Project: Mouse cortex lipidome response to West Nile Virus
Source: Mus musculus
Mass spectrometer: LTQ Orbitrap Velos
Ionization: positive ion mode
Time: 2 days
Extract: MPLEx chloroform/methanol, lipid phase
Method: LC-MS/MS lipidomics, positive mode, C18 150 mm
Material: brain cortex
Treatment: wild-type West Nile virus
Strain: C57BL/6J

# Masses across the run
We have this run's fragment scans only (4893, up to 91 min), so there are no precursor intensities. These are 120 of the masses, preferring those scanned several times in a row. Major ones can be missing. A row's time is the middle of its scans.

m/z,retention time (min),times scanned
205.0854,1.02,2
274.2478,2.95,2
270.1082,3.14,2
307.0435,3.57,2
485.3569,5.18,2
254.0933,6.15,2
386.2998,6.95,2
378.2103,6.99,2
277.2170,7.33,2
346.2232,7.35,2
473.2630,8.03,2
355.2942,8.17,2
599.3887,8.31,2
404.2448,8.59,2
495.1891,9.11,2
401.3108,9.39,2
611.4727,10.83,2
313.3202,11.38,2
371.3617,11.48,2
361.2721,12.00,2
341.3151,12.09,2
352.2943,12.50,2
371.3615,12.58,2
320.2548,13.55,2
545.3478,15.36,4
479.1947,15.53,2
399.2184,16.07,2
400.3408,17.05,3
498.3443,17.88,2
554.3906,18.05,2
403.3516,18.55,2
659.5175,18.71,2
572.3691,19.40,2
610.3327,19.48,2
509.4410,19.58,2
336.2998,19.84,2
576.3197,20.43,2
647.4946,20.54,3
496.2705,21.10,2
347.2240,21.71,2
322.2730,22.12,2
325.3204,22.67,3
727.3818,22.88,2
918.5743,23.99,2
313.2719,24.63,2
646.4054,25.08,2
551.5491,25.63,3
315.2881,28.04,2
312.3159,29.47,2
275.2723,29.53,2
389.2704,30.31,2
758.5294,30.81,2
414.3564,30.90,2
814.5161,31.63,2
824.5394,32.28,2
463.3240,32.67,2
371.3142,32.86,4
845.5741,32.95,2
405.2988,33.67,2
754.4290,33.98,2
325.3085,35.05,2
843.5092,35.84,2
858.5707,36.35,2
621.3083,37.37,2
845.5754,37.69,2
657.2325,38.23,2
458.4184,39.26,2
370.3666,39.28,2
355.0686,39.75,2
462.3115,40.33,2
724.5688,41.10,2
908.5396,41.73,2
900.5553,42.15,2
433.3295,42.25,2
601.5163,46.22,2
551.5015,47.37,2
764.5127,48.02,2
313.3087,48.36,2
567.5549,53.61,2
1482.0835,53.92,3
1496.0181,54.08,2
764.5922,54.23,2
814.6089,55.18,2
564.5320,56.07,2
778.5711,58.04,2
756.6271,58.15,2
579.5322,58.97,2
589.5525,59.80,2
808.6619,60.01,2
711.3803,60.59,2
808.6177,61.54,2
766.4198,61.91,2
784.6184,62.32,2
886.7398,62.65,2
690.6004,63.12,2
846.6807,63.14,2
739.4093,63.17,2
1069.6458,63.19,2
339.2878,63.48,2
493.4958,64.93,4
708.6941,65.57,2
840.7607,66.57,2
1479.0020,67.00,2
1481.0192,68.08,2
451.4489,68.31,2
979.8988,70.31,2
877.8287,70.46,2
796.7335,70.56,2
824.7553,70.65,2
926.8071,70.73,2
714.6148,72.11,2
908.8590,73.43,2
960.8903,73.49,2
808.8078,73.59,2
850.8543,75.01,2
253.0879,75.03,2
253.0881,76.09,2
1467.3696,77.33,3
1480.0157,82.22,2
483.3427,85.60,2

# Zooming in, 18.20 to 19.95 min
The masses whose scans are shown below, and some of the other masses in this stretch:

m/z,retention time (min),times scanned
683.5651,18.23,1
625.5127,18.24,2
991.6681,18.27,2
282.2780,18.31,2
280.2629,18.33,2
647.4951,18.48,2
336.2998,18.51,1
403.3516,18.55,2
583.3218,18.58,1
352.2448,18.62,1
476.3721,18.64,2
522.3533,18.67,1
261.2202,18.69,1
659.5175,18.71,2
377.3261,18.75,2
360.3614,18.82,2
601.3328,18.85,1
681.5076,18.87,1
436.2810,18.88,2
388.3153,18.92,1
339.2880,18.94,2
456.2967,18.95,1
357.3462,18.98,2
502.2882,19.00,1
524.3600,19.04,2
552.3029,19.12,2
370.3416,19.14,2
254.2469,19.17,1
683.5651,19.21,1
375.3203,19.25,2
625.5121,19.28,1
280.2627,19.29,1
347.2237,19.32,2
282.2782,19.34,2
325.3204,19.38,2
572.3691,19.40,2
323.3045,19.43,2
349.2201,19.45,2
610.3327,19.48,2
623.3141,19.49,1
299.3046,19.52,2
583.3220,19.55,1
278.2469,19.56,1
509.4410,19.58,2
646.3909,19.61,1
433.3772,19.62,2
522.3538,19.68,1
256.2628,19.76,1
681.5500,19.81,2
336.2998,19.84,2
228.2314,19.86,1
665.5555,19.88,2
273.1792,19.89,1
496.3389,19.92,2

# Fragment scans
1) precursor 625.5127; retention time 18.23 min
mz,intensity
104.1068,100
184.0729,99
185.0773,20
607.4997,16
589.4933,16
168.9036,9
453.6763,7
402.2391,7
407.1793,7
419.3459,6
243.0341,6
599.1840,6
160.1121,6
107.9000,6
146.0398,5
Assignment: Precursor loses 2 H2O to 589.4933. Fragments with one fitting formula: 160.1121 C11H14N+, 104.1068 C5H14NO+. Often a marker: 104.1068 (choline); isomers are possible.

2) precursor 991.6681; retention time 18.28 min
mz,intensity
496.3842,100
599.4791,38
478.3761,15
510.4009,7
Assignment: The ion is C48H101N2O14P2+. A better scan would help confirm this.
Annotated peaks:
510.4009 C26H56NO8+
599.4791 C35H68O5P+

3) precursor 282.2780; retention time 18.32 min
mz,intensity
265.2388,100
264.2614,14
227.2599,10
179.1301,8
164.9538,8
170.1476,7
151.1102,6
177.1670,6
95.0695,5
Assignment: The ion is C18H36NO+.

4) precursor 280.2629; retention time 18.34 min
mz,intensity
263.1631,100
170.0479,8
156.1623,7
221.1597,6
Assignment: The ion is C18H34NO+. A better scan would help confirm this.

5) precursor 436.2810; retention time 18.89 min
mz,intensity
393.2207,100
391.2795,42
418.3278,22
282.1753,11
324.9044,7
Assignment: The ion is C21H43NO6P+. A better scan would help confirm this. Much of the strong signal is not assigned to this ion.

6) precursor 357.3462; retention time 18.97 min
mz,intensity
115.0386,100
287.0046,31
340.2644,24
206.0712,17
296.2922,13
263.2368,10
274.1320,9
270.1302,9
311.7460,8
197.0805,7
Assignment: Ion formula probably C21H45N2O2+. A better scan would help confirm this.

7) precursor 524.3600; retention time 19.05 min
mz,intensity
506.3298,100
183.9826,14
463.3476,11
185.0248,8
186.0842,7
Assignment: Ion formula probably C26H53NO7P+. The selected precursor is its M+2 isotope peak.

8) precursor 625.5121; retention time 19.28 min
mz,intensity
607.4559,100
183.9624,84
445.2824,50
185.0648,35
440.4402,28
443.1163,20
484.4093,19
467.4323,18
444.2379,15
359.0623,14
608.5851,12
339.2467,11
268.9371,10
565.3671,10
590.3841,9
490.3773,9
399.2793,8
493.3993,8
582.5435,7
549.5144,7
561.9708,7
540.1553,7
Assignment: Ion formula probably C36H69N2O6+. Another ion of the same compound would help confirm this. Much of the strong signal is not assigned to this ion.

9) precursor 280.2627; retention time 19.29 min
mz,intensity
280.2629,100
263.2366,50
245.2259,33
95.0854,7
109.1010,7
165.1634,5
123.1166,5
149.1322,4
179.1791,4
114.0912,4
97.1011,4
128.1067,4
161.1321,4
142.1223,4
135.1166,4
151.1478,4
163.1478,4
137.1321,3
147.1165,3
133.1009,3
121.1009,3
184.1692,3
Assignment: The ion is C18H34NO+.
Annotated peaks:
95.0854 C7H11+
97.1011 C7H13+
109.1010 C8H13+
114.0912 C6H12NO+
121.1009 C9H13+
123.1166 C9H15+
128.1067 C7H14NO+
133.1009 C10H13+
135.1166 C10H15+
137.1321 C10H17+
142.1223 C8H16NO+
147.1165 C11H15+
149.1322 C11H17+
151.1478 C11H19+
163.1478 C12H19+
165.1634 C12H21+
179.1791 C13H23+
184.1692 C11H22NO+ (C7H12 lost)
245.2259 C18H29+ (H2O + NH3 lost)
263.2366 C18H31O+ (NH3 lost)
280.2629 C18H34NO+ precursor

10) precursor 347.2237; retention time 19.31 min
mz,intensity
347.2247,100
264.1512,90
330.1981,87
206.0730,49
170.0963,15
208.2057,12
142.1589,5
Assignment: Ion formula probably C21H32ClN2+.
Annotated peaks:
142.1589 C9H20N+
170.0963 C12H12N+
206.0730 C12H13ClN+
208.2057 C14H26N+
264.1512 C16H23ClN+ (C5H9N lost)
330.1981 C21H29ClN+ (NH3 lost)
347.2247 C21H32ClN2+ precursor

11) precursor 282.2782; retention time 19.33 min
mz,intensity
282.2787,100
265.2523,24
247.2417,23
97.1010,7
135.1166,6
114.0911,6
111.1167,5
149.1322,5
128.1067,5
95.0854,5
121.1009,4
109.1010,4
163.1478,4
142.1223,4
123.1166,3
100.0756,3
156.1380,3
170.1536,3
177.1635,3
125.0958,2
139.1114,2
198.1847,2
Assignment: A weak lead: FA 18:1 amide, C18H35NO, [M+H]+.
Annotated peaks:
95.0854 C7H11+
97.1010 C7H13+
100.0756 C5H10NO+
109.1010 C8H13+
111.1167 C8H15+
114.0911 C6H12NO+
121.1009 C9H13+
123.1166 C9H15+
125.0958 C8H13O+
128.1067 C7H14NO+
135.1166 C10H15+
139.1114 C9H15O+
142.1223 C8H16NO+
149.1322 C11H17+
156.1380 C9H18NO+
170.1536 C10H20NO+
198.1847 C12H24NO+ (C6H12 lost)
247.2417 C18H31+ (H2O + NH3 lost)
265.2523 C18H33O+ (NH3 lost)
282.2787 C18H36NO+ precursor

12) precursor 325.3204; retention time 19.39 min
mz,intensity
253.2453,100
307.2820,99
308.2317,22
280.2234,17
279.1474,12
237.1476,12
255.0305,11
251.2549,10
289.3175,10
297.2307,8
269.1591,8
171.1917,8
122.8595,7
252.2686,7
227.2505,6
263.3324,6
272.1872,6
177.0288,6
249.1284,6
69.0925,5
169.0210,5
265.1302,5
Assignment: Ion formula probably C20H41N2O+. A better scan would help confirm this. Much of the strong signal is not assigned to this ion.

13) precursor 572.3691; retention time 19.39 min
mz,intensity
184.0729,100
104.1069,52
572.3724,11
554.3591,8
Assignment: Lipid: LPC 22:4 (C30H54NO7P, [M+H]+).
Annotated peaks:
104.1069 C5H14NO+
184.0729 C5H15NO4P+
554.3591 C30H53NO6P+ (H2O lost)
572.3724 C30H55NO7P+ precursor

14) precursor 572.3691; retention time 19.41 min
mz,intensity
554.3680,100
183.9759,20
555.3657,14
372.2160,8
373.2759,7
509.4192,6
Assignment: The ion is C30H55NO7P+. A better scan would help confirm this. Much of the strong signal is not assigned to this ion.

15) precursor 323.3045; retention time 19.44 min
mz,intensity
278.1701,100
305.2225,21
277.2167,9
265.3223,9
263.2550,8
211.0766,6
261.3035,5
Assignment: Ion formula probably C20H39N2O+. A better scan would help confirm this. Much of the strong signal is not assigned to this ion.

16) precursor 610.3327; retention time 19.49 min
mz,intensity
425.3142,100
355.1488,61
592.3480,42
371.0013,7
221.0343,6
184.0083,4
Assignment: Reads as siloxane background ion. A better scan would help confirm this.

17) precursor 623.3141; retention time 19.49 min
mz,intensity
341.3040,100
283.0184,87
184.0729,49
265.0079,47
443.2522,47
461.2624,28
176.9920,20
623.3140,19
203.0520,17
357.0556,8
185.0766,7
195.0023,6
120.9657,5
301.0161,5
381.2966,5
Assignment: Precursor loses C6H10O5 to 461.2624, C6H12O6 to 443.2522.

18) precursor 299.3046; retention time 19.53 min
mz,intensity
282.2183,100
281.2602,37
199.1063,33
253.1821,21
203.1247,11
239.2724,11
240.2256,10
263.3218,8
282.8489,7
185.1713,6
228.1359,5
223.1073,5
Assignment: Ion formula probably C18H39N2O+. A better scan would help confirm this. Much of the strong signal is not assigned to this ion.

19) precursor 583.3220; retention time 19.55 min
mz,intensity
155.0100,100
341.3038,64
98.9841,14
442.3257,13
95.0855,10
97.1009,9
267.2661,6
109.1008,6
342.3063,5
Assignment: Likely the lipid LPI 18:0 (C27H53O12P, [M+H-H2O]+).
Annotated peaks:
95.0855 C7H11+
97.1009 C7H13+
98.9841 H4O4P+
109.1008 C8H13+
155.0100 C3H8O5P+
341.3038 C21H41O3+

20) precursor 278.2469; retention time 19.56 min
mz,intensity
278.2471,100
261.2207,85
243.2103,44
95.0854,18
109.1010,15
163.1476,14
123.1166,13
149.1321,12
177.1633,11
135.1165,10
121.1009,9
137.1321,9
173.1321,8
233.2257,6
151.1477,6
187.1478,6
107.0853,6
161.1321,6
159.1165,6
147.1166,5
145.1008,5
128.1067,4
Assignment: The ion is C18H32NO+.
Annotated peaks:
95.0854 C7H11+
107.0853 C8H11+
109.1010 C8H13+
121.1009 C9H13+
123.1166 C9H15+
128.1067 C7H14NO+
135.1165 C10H15+
137.1321 C10H17+
145.1008 C11H13+
147.1166 C11H15+
149.1321 C11H17+
151.1477 C11H19+
161.1321 C12H17+
163.1476 C12H19+
177.1633 C13H21+
233.2257 C17H29+ (CH3NO lost)
243.2103 C18H27+ (H2O + NH3 lost)
261.2207 C18H29O+ (NH3 lost)
278.2471 C18H32NO+ precursor

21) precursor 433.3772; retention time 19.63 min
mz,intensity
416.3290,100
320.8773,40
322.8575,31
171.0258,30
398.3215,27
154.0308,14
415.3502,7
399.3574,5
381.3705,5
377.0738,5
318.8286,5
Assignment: Ion formula probably C27H49N2O2+. A better scan would help confirm this. Much of the strong signal is not assigned to this ion.

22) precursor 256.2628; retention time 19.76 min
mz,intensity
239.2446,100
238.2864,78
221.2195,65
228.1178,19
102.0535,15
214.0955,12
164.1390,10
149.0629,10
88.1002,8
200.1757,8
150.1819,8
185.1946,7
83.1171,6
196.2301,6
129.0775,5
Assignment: Ion formula probably C16H34NO+. A better scan would help confirm this.

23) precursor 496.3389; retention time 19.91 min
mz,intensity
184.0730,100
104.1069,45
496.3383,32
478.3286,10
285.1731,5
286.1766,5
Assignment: Level 3: LPC 16:0 | C24H50NO7P | [M+H]+.
Annotated peaks:
104.1069 C5H14NO+
184.0730 C5H15NO4P+
286.1766 C11H29NO5P+
478.3286 C24H49NO6P+ (H2O lost)
496.3383 C24H51NO7P+ precursor

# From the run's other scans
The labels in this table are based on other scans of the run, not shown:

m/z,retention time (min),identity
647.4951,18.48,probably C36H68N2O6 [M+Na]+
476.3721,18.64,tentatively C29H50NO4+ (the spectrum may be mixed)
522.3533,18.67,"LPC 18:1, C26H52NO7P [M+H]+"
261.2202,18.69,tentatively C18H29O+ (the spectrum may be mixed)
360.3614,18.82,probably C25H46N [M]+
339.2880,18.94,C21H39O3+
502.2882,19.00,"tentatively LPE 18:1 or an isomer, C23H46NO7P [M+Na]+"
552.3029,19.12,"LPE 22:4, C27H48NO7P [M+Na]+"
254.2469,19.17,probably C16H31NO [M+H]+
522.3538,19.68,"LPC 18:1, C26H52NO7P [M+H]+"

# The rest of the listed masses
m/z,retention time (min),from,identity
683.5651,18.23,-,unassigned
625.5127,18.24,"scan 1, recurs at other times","unassigned (perhaps background, or a peak's tail)"
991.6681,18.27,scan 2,probably C48H101N2O14P2+
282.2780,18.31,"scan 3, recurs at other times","probably C18H36NO+ (perhaps background, or a peak's tail)"
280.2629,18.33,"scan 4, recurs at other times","probably C18H34NO+ (perhaps background, or a peak's tail)"
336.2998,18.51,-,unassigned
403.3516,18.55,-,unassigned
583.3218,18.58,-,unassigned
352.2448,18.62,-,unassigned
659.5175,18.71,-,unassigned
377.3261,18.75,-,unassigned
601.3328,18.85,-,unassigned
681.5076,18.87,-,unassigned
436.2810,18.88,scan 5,probably C21H43NO6P+ (the spectrum may be mixed)
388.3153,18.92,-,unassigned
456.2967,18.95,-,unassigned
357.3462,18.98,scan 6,tentatively C21H45N2O2+
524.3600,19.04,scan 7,perhaps an isotope peak of C26H53NO7P+
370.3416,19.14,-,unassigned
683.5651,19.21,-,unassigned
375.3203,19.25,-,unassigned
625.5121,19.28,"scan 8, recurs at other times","tentatively C36H69N2O6+ (the spectrum may be mixed) (perhaps background, or a peak's tail)"
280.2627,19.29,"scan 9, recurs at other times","C18H34NO+ (perhaps background, or a peak's tail)"
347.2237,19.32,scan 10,tentatively C21H32ClN2+
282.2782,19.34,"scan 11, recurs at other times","tentatively FA 18:1 amide, C18H35NO [M+H]+, usually a lab contaminant (perhaps background, or a peak's tail)"
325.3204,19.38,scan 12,tentatively C20H41N2O+ (the spectrum may be mixed)
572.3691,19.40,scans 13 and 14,"LPC 22:4, C30H54NO7P [M+H]+"
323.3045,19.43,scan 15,tentatively C20H39N2O+ (the spectrum may be mixed)
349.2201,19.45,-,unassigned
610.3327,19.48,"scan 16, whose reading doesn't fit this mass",unassigned
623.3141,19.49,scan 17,unassigned
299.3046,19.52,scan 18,tentatively C18H39N2O+ (the spectrum may be mixed)
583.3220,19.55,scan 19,"likely LPI 18:0, C27H53O12P [M+H-H2O]+"
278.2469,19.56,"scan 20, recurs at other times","C18H32NO+ (perhaps background, or a peak's tail)"
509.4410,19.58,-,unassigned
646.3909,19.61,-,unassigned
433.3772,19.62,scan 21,tentatively C27H49N2O2+ (the spectrum may be mixed)
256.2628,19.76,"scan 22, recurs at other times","tentatively C16H34NO+ (perhaps background, or a peak's tail)"
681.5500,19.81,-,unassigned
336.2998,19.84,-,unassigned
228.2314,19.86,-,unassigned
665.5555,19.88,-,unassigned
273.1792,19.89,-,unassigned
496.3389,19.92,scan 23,"LPC 16:0, C24H50NO7P [M+H]+"